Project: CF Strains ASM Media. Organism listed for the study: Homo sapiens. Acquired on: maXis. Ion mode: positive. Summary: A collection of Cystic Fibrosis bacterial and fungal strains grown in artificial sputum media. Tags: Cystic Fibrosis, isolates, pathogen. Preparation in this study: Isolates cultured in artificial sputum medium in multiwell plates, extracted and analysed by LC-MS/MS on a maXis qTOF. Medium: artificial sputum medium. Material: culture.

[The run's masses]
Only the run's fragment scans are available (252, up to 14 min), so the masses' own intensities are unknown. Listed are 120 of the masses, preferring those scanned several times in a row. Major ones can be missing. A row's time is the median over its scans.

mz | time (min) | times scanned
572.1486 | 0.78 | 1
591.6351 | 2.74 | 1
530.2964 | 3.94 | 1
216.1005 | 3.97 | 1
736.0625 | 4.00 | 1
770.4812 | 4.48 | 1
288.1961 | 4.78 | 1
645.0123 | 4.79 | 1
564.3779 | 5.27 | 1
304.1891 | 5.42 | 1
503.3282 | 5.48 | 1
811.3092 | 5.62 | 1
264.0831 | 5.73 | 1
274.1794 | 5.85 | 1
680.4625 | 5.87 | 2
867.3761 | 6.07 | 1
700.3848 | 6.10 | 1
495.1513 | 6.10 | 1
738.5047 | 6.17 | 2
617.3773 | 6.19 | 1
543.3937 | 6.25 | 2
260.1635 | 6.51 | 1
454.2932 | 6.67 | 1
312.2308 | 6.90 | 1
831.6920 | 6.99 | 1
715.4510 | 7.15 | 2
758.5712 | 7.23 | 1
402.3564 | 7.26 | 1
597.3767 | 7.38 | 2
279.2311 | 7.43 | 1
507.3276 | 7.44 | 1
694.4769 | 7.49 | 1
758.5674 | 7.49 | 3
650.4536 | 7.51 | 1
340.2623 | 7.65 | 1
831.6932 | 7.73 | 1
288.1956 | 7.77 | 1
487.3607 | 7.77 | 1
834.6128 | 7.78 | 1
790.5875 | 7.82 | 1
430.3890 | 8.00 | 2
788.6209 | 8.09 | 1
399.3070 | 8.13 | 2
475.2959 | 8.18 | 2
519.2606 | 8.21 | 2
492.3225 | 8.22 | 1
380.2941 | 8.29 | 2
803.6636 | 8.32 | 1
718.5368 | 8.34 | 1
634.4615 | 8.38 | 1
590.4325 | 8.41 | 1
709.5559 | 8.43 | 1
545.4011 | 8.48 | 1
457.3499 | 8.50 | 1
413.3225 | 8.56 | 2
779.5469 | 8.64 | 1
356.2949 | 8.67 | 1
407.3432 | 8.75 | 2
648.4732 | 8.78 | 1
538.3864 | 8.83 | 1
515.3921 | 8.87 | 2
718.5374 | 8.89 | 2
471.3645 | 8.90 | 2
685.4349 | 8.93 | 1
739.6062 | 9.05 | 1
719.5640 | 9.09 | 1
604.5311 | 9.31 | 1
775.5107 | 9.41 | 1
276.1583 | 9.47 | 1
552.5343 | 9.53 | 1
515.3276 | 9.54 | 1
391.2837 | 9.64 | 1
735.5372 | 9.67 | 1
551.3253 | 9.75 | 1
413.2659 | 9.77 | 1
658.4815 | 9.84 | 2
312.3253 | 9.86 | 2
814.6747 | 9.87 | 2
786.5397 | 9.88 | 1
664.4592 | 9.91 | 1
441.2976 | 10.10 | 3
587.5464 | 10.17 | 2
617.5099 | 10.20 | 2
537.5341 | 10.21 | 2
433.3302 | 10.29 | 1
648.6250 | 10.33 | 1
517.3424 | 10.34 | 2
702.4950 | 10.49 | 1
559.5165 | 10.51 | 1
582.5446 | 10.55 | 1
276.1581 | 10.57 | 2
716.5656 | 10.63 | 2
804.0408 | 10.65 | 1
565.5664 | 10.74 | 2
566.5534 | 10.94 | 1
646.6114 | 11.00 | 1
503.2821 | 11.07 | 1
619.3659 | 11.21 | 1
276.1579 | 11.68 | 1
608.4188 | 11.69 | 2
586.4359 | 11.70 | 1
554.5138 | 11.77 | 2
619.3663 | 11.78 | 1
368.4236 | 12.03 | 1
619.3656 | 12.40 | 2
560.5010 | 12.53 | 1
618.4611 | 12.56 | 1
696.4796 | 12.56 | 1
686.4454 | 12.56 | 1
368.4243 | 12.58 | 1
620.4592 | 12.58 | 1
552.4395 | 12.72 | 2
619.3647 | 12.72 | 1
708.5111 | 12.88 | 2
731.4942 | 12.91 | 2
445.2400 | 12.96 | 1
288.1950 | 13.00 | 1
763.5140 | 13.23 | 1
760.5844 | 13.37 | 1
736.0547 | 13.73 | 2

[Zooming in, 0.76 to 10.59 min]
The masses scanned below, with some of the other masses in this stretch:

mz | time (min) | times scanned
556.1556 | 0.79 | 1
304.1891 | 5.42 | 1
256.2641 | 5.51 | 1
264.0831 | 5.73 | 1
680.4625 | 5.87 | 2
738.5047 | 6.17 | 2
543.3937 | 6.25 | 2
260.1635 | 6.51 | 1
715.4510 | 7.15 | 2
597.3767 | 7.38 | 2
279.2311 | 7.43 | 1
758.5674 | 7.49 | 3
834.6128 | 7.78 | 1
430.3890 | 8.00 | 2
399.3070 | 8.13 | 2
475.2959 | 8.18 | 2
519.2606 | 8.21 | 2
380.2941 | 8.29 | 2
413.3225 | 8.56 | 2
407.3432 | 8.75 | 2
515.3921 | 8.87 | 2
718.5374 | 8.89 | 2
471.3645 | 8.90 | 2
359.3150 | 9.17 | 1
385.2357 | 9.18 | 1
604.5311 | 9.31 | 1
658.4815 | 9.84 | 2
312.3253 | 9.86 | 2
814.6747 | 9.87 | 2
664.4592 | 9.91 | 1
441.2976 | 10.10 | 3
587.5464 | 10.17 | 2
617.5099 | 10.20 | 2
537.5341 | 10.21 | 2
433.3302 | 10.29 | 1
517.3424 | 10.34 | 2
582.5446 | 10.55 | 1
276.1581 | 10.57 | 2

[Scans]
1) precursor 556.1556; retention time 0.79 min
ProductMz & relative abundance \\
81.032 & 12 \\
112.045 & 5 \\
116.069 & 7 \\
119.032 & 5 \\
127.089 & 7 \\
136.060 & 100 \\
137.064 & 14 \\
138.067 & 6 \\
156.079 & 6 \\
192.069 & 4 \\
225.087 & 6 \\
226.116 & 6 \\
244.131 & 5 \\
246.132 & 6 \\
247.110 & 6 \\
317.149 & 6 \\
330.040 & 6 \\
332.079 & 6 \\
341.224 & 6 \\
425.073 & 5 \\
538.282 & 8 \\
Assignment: Likely formula C20H26N7O10P ([M+H]+, ion C20H27N7O10P+). (p = 0.75).
Annotated peaks:
  136.060: C4H10NO4+
  156.079: C4H15NO3P+
Structure candidates for C20H26N7O10P [M+H]+, most likely first:
  0.37 Cc1cn(C2CC(OP(=O)(O)OCC3OC(n4cnc5c(N)ncnc54)CC3O)C(CO)O2)c(=O)[nH]c1=O
  0.10 Cc1cn(C2CC(O)C(COP(=O)(O)OC3CC(n4cnc5c(N)ncnc54)OC3CO)O2)c(=O)[nH]c1=O
  0.08 Cc1cn(C2CC(O)C(COP(=O)(O)OCC3OC(n4cnc5c(N)ncnc54)CC3O)O2)c(=O)[nH]c1=O
  0.05 Cc1cn(C2CC(CO)C(OP(=O)(O)OCC3OC(n4cnc5c(N)ncnc54)CC3O)O2)c(=O)[nH]c1=O
  0.40 other

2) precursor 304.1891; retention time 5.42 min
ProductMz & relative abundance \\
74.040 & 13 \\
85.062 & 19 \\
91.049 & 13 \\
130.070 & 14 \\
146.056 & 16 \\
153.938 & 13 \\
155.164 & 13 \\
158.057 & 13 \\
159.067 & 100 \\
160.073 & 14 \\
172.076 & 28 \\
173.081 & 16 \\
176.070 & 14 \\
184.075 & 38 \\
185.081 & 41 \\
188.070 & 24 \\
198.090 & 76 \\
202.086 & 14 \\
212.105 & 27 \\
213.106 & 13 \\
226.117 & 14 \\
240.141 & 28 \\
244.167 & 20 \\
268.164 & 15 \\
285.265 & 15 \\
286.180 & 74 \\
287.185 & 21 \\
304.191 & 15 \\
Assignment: Precursor loses H2O to 286.180, C2H4O2 to 244.167.

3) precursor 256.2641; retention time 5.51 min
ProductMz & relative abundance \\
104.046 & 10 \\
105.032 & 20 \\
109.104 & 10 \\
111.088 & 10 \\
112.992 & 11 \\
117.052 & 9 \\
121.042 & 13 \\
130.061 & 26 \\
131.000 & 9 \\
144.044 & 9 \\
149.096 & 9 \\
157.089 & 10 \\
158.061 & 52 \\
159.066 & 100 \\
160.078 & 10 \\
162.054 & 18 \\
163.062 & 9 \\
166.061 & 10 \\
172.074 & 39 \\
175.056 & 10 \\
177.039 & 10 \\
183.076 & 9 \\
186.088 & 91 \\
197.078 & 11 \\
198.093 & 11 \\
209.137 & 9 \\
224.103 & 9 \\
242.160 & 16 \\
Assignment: Ion formula probably C16H34NO+. Some main peaks are unassigned, so the spectrum may be mixed.

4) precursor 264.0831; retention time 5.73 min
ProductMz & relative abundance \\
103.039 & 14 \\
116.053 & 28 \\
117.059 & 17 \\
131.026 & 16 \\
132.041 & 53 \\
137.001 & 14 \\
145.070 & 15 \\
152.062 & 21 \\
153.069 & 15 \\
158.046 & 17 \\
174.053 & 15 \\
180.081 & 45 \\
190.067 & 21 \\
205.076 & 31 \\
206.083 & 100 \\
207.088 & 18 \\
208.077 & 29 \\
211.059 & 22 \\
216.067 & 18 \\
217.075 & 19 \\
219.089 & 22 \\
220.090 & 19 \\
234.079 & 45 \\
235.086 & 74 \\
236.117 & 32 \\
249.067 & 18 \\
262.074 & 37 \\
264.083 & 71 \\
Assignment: Precursor loses C5H8O4 to 132.041. Small ions: 103.039 C4H7O3+.

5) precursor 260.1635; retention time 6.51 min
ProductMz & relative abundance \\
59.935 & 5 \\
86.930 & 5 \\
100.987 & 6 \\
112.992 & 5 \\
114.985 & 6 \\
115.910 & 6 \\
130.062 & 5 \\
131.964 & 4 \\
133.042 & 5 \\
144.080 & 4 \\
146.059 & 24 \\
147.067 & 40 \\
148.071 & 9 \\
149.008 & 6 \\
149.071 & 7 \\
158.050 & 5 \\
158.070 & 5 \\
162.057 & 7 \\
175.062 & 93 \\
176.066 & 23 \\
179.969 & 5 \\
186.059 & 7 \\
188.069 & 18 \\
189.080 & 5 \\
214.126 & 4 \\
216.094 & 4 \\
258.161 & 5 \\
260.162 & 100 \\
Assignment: Tentative formulas, best first: C16H22NO2+ 0.30. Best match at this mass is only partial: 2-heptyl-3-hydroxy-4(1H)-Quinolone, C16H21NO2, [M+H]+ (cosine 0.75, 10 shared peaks).

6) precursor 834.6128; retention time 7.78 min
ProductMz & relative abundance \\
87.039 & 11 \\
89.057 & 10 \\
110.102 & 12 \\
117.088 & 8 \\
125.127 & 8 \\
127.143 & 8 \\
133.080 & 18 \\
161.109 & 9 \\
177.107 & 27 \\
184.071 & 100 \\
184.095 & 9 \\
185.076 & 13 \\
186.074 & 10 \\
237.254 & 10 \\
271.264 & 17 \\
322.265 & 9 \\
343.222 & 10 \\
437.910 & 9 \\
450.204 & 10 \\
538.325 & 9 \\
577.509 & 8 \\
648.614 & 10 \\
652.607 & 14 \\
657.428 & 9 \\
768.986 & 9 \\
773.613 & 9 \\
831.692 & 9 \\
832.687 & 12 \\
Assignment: Ion formula probably C47H90KNO6P+. Another ion of the same compound would help confirm this.

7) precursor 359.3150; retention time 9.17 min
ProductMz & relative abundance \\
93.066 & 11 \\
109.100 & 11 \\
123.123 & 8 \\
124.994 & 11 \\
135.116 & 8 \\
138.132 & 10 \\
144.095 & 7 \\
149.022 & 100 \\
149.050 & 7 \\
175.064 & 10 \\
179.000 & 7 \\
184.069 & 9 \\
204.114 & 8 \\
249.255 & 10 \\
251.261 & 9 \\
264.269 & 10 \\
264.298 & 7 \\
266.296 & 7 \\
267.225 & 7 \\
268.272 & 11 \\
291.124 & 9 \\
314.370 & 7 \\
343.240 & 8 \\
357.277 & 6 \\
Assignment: Ion formula probably C21H43O4+. Some main peaks are unassigned, so the spectrum may be mixed.

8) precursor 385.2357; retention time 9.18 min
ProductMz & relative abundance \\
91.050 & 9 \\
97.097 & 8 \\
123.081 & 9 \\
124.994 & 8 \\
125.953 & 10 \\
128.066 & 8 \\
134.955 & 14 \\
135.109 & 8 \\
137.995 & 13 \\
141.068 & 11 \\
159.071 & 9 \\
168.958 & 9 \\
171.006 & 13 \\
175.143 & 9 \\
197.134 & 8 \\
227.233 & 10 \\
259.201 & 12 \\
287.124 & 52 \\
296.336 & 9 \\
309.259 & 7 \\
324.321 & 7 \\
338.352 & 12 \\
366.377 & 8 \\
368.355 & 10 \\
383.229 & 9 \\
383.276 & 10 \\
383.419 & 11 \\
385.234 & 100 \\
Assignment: Likely formula C22H34O4 ([M+Na]+, ion C22H34NaO4+).

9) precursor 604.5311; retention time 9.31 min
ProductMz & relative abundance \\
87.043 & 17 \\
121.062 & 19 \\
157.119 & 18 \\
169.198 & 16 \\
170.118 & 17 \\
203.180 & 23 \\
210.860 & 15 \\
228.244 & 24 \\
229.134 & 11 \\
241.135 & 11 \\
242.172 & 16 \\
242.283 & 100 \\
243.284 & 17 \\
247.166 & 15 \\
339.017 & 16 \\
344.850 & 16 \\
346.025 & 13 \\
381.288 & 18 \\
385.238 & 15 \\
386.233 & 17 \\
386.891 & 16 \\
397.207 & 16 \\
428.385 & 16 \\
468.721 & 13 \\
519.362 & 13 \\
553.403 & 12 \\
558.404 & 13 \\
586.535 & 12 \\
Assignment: Small ions: 87.043 C4H7O2+. Tentative formulas, best first: C38H70NO4+ 0.24.

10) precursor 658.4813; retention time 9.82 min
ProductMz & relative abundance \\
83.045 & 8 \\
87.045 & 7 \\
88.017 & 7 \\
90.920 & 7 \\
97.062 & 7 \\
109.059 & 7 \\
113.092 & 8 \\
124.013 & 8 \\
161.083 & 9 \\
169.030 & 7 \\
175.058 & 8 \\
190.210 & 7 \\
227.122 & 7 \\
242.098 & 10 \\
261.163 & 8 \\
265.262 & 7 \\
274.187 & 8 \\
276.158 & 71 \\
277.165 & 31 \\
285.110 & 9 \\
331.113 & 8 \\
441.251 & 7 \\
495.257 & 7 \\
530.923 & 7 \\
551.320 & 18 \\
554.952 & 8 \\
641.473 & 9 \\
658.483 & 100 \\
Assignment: Ion formula probably C36H69NO7P+. Another ion of the same compound would help confirm this.

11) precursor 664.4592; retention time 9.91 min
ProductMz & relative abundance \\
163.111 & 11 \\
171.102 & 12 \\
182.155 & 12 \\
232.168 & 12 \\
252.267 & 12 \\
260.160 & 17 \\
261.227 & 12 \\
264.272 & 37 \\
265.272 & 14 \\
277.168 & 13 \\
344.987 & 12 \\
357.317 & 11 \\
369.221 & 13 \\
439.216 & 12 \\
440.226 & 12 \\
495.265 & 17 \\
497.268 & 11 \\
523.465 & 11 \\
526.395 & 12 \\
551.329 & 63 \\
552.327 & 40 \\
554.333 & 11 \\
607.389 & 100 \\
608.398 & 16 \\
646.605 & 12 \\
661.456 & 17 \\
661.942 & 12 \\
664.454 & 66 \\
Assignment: Ion formula probably C42H64O4P+. What was isolated is the M+1 isotope of that ion.

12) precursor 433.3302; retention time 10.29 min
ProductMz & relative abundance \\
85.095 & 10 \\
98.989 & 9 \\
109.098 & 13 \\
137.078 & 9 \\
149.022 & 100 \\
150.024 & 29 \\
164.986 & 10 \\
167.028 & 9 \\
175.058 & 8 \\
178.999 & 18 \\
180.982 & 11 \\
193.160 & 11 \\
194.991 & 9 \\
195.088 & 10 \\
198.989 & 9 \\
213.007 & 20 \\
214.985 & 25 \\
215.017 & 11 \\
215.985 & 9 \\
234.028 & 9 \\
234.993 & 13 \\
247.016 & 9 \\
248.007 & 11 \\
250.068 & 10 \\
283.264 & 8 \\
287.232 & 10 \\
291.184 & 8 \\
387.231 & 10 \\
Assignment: Ion formula probably C27H45O4+. Some main peaks are unassigned, so the spectrum may be mixed.

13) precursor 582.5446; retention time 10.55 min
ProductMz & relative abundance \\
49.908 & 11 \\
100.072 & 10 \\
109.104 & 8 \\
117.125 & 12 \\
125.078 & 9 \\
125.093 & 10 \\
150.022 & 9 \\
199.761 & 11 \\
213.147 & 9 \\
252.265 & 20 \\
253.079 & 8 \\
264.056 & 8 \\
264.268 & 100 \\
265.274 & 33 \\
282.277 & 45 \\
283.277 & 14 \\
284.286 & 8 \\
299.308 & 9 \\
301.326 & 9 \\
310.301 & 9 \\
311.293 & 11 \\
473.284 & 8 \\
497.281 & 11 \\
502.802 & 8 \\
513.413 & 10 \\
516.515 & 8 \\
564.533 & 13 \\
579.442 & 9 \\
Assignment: Likely the lipid Cer 36:1;O3 (C36H71NO4, [M+H]+). (p = 0.75).
Annotated peaks:
  264.268: C18H34N+
  282.277: C18H36NO+
  311.293: C20H39O2+
  516.515: C35H66NO+
  564.533: C36H70NO3+ loss of H2O

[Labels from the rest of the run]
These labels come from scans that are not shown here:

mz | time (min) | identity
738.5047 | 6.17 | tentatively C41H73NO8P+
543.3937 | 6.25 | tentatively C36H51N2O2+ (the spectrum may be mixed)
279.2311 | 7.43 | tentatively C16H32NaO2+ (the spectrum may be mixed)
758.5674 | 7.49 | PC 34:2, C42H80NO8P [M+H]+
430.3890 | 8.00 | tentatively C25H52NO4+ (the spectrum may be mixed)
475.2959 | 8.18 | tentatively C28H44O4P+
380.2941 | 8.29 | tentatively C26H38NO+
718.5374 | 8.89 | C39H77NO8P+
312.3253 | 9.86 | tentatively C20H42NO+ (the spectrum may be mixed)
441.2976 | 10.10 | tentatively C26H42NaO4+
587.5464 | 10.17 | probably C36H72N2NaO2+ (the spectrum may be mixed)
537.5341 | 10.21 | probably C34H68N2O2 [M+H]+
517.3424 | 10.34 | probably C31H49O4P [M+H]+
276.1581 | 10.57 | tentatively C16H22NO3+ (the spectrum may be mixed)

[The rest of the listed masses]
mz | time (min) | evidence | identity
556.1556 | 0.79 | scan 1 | probably C20H26N7O10P [M+H]+
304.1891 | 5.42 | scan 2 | unknown
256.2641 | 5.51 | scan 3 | tentatively C16H34NO+ (the spectrum may be mixed)
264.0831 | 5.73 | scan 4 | unknown
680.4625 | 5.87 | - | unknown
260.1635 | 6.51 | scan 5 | unknown
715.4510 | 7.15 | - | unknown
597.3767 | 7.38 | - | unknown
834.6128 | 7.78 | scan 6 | tentatively C47H90KNO6P+
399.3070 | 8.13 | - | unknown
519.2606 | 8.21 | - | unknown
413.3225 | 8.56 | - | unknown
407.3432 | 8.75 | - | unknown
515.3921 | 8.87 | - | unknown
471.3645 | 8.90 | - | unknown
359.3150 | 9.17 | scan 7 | tentatively C21H43O4+ (the spectrum may be mixed)
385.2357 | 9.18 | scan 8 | probably C22H34O4 [M+Na]+
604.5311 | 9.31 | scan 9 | unknown
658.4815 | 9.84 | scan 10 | tentatively C36H69NO7P+
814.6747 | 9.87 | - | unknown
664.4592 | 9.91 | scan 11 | perhaps an isotope peak of C42H64O4P+
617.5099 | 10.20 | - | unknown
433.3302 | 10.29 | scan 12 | tentatively C27H45O4+ (the spectrum may be mixed)
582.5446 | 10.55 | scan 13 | likely Cer 36:1;O3, C36H71NO4 [M+H]+